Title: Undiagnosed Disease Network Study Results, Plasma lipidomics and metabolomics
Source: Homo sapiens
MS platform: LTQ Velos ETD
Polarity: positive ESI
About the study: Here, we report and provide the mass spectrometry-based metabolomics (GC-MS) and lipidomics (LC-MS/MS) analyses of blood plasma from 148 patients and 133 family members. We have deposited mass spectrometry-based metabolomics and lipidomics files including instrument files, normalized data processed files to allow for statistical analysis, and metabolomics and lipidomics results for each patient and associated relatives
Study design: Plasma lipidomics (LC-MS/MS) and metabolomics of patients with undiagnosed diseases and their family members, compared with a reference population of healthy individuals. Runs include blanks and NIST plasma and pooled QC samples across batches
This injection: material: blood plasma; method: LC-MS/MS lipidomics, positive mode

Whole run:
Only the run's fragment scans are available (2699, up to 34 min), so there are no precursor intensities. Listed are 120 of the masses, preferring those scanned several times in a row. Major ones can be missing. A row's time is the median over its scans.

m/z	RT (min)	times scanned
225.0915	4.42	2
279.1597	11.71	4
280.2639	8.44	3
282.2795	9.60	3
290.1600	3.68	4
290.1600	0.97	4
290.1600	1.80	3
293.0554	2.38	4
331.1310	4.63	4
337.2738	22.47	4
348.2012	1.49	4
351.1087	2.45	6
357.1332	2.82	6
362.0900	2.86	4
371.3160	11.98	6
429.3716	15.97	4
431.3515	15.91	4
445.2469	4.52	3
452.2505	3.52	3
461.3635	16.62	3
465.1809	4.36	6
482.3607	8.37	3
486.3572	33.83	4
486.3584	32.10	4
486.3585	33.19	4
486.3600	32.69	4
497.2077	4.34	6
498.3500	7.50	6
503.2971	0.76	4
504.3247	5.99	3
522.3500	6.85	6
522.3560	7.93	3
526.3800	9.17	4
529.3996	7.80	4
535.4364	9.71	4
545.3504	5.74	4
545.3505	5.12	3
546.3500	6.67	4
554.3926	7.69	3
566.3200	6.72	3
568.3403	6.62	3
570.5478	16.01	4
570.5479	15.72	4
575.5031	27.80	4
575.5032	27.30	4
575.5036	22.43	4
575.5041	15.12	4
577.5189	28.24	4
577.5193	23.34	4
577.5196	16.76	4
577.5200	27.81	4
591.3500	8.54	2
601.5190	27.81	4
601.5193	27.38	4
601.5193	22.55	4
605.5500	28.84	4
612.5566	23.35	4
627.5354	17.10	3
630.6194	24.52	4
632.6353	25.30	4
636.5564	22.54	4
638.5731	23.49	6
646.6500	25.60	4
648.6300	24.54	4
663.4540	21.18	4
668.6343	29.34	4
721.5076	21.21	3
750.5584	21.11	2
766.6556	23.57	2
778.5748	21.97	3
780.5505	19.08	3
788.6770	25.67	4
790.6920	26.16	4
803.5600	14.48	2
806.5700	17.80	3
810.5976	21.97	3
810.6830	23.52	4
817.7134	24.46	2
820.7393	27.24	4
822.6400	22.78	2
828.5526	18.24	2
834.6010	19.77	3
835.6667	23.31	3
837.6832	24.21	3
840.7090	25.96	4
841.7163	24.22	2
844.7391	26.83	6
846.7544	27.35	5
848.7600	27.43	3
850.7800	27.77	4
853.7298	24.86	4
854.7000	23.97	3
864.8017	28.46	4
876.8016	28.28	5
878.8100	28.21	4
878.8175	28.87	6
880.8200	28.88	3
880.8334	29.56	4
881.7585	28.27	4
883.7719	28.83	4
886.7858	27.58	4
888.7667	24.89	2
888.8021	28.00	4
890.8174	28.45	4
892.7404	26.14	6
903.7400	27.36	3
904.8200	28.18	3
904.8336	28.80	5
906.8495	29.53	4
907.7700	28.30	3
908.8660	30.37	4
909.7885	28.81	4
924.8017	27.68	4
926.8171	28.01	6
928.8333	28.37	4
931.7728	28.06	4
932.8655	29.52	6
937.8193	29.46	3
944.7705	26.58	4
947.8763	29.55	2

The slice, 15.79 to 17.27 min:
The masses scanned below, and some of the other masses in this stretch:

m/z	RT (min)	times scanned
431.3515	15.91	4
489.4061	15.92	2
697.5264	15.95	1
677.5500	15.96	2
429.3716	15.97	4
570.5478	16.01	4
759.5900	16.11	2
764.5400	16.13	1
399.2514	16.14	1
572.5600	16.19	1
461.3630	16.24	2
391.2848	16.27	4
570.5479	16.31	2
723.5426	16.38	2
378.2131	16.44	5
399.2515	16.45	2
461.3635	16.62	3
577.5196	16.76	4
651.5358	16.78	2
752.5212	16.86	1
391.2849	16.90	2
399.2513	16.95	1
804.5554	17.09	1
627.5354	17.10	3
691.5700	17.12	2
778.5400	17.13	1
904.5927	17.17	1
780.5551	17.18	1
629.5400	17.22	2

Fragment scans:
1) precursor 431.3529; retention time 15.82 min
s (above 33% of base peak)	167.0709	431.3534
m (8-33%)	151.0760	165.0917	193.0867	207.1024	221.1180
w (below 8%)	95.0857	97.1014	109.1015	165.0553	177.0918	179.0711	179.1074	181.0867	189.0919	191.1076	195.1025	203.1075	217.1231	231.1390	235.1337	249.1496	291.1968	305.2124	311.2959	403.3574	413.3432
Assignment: Ion formula C28H47O3+; adduct and structure open. Confidence 0.99.
Annotated peaks:
- 151.0760 C9H11O2+
- 165.0553 C9H9O3+
- 165.0917 C10H13O2+
- 167.0709 C9H11O3+
- 177.0918 C11H13O2+
- 179.0711 C10H11O3+
- 181.0867 C10H13O3+
- 189.0919 C12H13O2+
- 193.0867 C11H13O3+
- 203.1075 C13H15O2+
- 207.1024 C12H15O3+
- 217.1231 C14H17O2+
- 221.1180 C13H17O3+
- 235.1337 C14H19O3+
- 311.2959 C20H39O2+
- 413.3432 C28H45O2+ (H2O lost)
- 431.3534 C28H47O3+ precursor

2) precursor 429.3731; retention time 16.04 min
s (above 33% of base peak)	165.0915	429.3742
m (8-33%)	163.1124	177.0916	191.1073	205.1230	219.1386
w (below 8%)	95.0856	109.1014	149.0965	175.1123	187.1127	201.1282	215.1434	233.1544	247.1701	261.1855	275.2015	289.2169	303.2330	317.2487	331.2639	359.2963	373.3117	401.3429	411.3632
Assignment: Ion formula C29H49O2+; adduct and structure open. Confidence 0.98.
Annotated peaks:
- 149.0965 C10H13O+
- 163.1124 C11H15O+
- 165.0915 C10H13O2+
- 175.1123 C12H15O+
- 177.0916 C11H13O2+
- 191.1073 C12H15O2+
- 205.1230 C13H17O2+
- 219.1386 C14H19O2+
- 233.1544 C15H21O2+
- 289.2169 C19H29O2+
- 303.2330 C20H31O2+
- 401.3429 C27H45O2+ (C2H4 lost)
- 429.3742 C29H49O2+ precursor

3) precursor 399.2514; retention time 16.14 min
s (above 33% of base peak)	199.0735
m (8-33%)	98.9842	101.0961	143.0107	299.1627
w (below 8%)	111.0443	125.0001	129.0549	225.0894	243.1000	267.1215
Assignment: Formula C18H39O7P, ion [M+H]+. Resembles Tri(butoxyethyl)phosphate (CCCCOCCOP(=O)(OCCOCCCC)OCCOCCCC) but not peak for peak; possibly an isomer.
Annotated peaks:
- 98.9842 H4O4P+
- 101.0961 C6H13O+
- 125.0001 C2H6O4P+
- 143.0107 C2H8O5P+
- 199.0735 C6H16O5P+
- 225.0894 C8H18O5P+
- 243.1000 C8H20O6P+
- 299.1627 C12H28O6P+

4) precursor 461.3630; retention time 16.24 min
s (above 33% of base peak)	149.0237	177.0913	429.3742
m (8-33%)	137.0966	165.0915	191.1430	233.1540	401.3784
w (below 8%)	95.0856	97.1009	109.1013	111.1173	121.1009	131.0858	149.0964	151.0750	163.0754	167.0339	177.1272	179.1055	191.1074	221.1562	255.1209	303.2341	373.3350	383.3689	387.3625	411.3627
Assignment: Best ion formula, uncertain: C29H49O4+. Confidence 0.83.
Annotated peaks:
- 109.1013 C8H13+
- 111.1173 C8H15+
- 131.0858 C10H11+
- 137.0966 C9H13O+
- 149.0237 C8H5O3+
- 149.0964 C10H13O+
- 151.0750 C9H11O2+
- 163.0754 C10H11O2+
- 165.0915 C10H13O2+
- 167.0339 C8H7O4+
- 177.0913 C11H13O2+
- 191.1074 C12H15O2+
- 191.1430 C13H19O+
- 233.1540 C15H21O2+
- 383.3689 C28H47+ (CH2O4 lost)
- 387.3625 C27H47O+ (C2H2O3 lost)

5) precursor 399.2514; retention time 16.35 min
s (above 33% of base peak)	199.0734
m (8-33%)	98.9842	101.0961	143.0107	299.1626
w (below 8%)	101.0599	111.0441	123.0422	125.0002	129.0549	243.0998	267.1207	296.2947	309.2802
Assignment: C18H39O7P, [M+H]+: Tri(butoxyethyl)phosphate or an isomer (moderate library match). CCCCOCCOP(=O)(OCCOCCCC)OCCOCCCC.
Annotated peaks:
- 125.0002 C2H6O4P+
- 143.0107 C2H8O5P+
- 199.0734 C6H16O5P+
- 243.0998 C8H20O6P+
- 299.1626 C12H28O6P+

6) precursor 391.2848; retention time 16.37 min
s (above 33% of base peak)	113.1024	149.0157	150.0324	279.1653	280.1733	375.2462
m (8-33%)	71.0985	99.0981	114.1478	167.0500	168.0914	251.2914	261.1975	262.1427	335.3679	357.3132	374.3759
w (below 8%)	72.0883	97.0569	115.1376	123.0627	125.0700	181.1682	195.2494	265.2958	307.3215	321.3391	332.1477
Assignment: Best ion formula, uncertain: C24H39O4+. Some main peaks are unassigned, so the spectrum may be mixed.

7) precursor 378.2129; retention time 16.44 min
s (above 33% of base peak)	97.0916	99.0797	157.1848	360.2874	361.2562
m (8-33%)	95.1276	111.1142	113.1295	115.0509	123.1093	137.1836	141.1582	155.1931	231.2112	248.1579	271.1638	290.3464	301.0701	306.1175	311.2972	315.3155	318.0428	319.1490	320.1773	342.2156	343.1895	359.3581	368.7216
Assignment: Small ions: 115.0509 C4H7N2O2+.

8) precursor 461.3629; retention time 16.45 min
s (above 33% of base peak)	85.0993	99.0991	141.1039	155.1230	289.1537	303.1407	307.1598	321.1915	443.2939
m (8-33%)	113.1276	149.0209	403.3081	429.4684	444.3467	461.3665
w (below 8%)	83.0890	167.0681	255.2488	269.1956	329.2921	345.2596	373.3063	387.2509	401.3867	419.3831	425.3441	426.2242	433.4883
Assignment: Ion formula C29H49O4+; adduct and structure open. A better scan would help confirm this. Some main peaks are unassigned, so the spectrum may be mixed.

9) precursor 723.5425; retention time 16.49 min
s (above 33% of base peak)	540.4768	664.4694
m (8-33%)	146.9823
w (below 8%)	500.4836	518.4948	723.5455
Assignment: A weak lead: SM 34:2;O2, C39H77N2O6P, [M+Na]+. Confidence 0.55.
Annotated peaks:
- 146.9823 C2H5NaO4P+
- 664.4694 C36H68NNaO6P+ (C3H9N lost)
- 723.5455 C39H77N2NaO6P+ precursor

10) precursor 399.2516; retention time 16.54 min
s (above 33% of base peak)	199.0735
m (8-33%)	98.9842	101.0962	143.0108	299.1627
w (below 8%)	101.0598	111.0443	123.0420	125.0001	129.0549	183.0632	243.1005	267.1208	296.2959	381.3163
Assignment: Level 3: C18H39O7P | [M+H]+ | Tri(butoxyethyl)phosphate or isomer | CCCCOCCOP(=O)(OCCOCCCC)OCCOCCCC.
Annotated peaks:
- 125.0001 C2H6O4P+
- 143.0108 C2H8O5P+
- 199.0735 C6H16O5P+
- 243.1005 C8H20O6P+
- 299.1627 C12H28O6P+

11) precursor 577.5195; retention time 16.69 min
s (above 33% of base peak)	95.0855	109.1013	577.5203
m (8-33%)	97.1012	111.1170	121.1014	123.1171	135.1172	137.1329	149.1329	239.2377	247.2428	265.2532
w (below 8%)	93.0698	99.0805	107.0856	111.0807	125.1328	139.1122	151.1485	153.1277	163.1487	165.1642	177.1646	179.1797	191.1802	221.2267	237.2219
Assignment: Ion formula C37H69O4+; adduct and structure open. Confidence 1.00. Class: Glycerolipids.
Annotated peaks:
- 93.0698 C7H9+
- 95.0855 C7H11+
- 97.1012 C7H13+
- 107.0856 C8H11+
- 109.1013 C8H13+
- 111.1170 C8H15+
- 121.1014 C9H13+
- 123.1171 C9H15+
- 125.1328 C9H17+
- 135.1172 C10H15+
- 137.1329 C10H17+
- 149.1329 C11H17+
- 151.1485 C11H19+
- 153.1277 C10H17O+
- 163.1487 C12H19+
- 165.1642 C12H21+
- 221.2267 C16H29+
- 239.2377 C16H31O+
- 247.2428 C18H31+
- 265.2532 C18H33O+
- 577.5203 C37H69O4+ precursor

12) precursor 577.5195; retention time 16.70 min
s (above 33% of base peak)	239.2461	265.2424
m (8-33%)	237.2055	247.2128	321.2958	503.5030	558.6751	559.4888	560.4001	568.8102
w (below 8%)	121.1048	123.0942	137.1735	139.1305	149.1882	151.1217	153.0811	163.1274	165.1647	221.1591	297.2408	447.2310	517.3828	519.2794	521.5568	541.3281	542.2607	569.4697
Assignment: Ion formula C37H69O4+; adduct and structure open. A better scan would help confirm this.

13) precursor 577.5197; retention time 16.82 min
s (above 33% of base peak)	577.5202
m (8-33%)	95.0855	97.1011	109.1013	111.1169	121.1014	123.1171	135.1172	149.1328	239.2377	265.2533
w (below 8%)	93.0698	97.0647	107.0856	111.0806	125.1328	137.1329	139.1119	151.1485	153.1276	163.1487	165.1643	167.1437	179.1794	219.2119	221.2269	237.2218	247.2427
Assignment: Ion formula C37H69O4+; adduct and structure open. Confidence 1.00.
Annotated peaks:
- 93.0698 C7H9+
- 95.0855 C7H11+
- 97.1011 C7H13+
- 107.0856 C8H11+
- 109.1013 C8H13+
- 111.1169 C8H15+
- 121.1014 C9H13+
- 123.1171 C9H15+
- 125.1328 C9H17+
- 135.1172 C10H15+
- 137.1329 C10H17+
- 149.1328 C11H17+
- 151.1485 C11H19+
- 153.1276 C10H17O+
- 163.1487 C12H19+
- 165.1643 C12H21+
- 221.2269 C16H29+
- 237.2218 C16H29O+
- 239.2377 C16H31O+
- 247.2427 C18H31+
- 265.2533 C18H33O+
- 577.5202 C37H69O4+ precursor

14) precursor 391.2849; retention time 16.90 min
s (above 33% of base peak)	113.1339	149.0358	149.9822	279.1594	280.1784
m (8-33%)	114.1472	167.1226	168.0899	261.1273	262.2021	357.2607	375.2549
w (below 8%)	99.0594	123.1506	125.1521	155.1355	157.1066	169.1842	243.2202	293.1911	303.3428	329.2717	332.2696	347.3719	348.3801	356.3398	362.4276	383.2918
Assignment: Best ion formula, uncertain: C24H39O4+. Some main peaks are unassigned, so the spectrum may be mixed.

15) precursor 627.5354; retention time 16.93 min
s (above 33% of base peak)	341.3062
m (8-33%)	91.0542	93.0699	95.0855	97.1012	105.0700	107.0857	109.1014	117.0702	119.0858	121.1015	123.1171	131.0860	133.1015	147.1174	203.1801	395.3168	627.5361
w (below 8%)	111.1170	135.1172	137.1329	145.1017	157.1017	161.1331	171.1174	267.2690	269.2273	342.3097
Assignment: Best ion formula, uncertain: C41H71O4+.
Annotated peaks:
- 91.0542 C7H7+
- 93.0699 C7H9+
- 95.0855 C7H11+
- 97.1012 C7H13+
- 105.0700 C8H9+
- 107.0857 C8H11+
- 109.1014 C8H13+
- 111.1170 C8H15+
- 117.0702 C9H9+
- 119.0858 C9H11+
- 121.1015 C9H13+
- 123.1171 C9H15+
- 131.0860 C10H11+
- 133.1015 C10H13+
- 135.1172 C10H15+
- 137.1329 C10H17+
- 145.1017 C11H13+
- 147.1174 C11H15+
- 157.1017 C12H13+
- 161.1331 C12H17+
- 171.1174 C13H15+
- 203.1801 C15H23+
- 267.2690 C18H35O+
- 269.2273 C20H29+
- 341.3062 C21H41O3+
- 395.3168 C24H43O4+
- 627.5361 C41H71O4+ precursor

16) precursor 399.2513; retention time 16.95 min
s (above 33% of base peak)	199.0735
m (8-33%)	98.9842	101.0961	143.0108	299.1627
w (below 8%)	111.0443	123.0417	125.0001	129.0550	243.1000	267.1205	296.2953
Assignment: Tentative: Tri(butoxyethyl)phosphate (C18H39O7P, [M+H]+), CCCCOCCOP(=O)(OCCOCCCC)OCCOCCCC, or a close isomer.
Annotated peaks:
- 98.9842 H4O4P+
- 101.0961 C6H13O+
- 125.0001 C2H6O4P+
- 143.0108 C2H8O5P+
- 199.0735 C6H16O5P+
- 243.1000 C8H20O6P+
- 299.1627 C12H28O6P+

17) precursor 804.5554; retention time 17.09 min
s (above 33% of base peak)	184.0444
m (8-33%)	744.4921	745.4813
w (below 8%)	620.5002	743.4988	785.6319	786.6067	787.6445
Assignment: Best ion formula, uncertain: C46H79NO8P+. A better scan would help confirm this. Confidence 0.81.
Annotated peaks:
- 620.5002 C34H71NO6P+
- 745.4813 C43H70O8P+ (C3H9N lost)

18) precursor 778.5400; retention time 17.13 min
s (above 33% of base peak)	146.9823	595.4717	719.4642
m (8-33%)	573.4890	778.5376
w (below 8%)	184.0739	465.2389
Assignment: Best ion formula, uncertain: C42H78NNaO8P+. Confidence 0.51.
Annotated peaks:
- 146.9823 C2H5NaO4P+
- 719.4642 C39H69NaO8P+ (C3H9N lost)
- 778.5376 C42H78NNaO8P+ precursor

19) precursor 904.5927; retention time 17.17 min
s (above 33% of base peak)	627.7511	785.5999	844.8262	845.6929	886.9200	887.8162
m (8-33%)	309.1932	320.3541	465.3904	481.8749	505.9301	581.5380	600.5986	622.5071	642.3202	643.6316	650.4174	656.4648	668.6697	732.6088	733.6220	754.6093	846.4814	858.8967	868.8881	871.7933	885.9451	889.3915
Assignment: Best ion formula, uncertain: C47H87NO13P+.

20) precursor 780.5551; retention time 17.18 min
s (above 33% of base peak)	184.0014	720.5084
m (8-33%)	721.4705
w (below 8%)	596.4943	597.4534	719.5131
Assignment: C44H79NO8P+; most likely C44H78NO8P as [M+H]+. No structure assigned. A better scan would help confirm this. Confidence 0.77.
Annotated peaks:
- 184.0014 C3H7NO6P+
- 720.5084 C42H73O7P+•

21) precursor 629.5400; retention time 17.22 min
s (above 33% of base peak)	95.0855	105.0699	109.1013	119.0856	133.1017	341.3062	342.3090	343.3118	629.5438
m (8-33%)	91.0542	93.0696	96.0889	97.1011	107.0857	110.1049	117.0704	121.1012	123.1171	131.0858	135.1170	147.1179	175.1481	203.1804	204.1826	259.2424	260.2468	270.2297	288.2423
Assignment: Small ions: 135.1170 C10H15+, 133.1017 C10H13+, 131.0858 C10H11+, 123.1171 C9H15+, 121.1012 C9H13+, 119.0856 C9H11+, 117.0704 C9H9+, 109.1013 C8H13+, 107.0857 C8H11+, 105.0699 C8H9+, 97.1011 C7H13+, 95.0855 C7H11+, 93.0696 C7H9+, 91.0542 C7H7+. Possible markers: 91.0542 (benzyl or tropylium).

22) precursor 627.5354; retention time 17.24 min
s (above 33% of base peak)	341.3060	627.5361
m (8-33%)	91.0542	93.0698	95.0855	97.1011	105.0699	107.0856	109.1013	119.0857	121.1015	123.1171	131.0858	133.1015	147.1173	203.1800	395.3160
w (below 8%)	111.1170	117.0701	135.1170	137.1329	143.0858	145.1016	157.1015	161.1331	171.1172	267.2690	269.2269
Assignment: Best ion formula, uncertain: C41H71O4+.
Annotated peaks:
- 91.0542 C7H7+
- 93.0698 C7H9+
- 95.0855 C7H11+
- 97.1011 C7H13+
- 105.0699 C8H9+
- 107.0856 C8H11+
- 109.1013 C8H13+
- 111.1170 C8H15+
- 117.0701 C9H9+
- 119.0857 C9H11+
- 121.1015 C9H13+
- 123.1171 C9H15+
- 131.0858 C10H11+
- 133.1015 C10H13+
- 135.1170 C10H15+
- 137.1329 C10H17+
- 143.0858 C11H11+
- 145.1016 C11H13+
- 147.1173 C11H15+
- 157.1015 C12H13+
- 161.1331 C12H17+
- 171.1172 C13H15+
- 203.1800 C15H23+
- 267.2690 C18H35O+
- 269.2269 C20H29+
- 341.3060 C21H41O3+
- 395.3160 C24H43O4+
- 627.5361 C41H71O4+ precursor

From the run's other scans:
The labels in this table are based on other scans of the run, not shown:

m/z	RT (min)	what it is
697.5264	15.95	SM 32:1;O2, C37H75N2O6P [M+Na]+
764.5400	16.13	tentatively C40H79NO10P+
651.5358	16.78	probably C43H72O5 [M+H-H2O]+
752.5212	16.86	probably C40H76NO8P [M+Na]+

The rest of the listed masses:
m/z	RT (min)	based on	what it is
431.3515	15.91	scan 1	C28H47O3+
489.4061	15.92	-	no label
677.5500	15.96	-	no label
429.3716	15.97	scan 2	C29H49O2+
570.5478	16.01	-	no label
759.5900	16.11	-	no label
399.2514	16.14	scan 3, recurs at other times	tentatively Tri(butoxyethyl)phosphate or an isomer, C18H39O7P [M+H]+, usually a lab contaminant (perhaps background, or a peak's tail)
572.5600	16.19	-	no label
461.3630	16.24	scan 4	tentatively C29H49O4+
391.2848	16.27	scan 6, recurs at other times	tentatively C24H39O4+ (the spectrum may be mixed) (perhaps background, or a peak's tail)
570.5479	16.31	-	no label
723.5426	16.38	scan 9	tentatively SM 34:2;O2, C39H77N2O6P [M+Na]+
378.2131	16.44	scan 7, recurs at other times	no label (perhaps background, or a peak's tail)
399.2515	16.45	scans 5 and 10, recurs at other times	tentatively Tri(butoxyethyl)phosphate or an isomer, C18H39O7P [M+H]+, usually a lab contaminant (perhaps background, or a peak's tail)
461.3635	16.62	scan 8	probably C29H49O4+ (the spectrum may be mixed)
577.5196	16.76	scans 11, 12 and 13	C37H69O4+
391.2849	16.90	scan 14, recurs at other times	tentatively C24H39O4+ (the spectrum may be mixed) (perhaps background, or a peak's tail)
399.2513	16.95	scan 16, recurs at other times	tentatively Tri(butoxyethyl)phosphate or an isomer, C18H39O7P [M+H]+, usually a lab contaminant (perhaps background, or a peak's tail)
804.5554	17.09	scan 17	tentatively C46H79NO8P+
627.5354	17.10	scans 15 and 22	tentatively C41H71O4+
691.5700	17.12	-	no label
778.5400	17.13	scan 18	tentatively C42H78NNaO8P+
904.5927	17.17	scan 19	tentatively C47H87NO13P+
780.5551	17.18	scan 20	probably C44H78NO8P [M+H]+
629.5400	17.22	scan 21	no label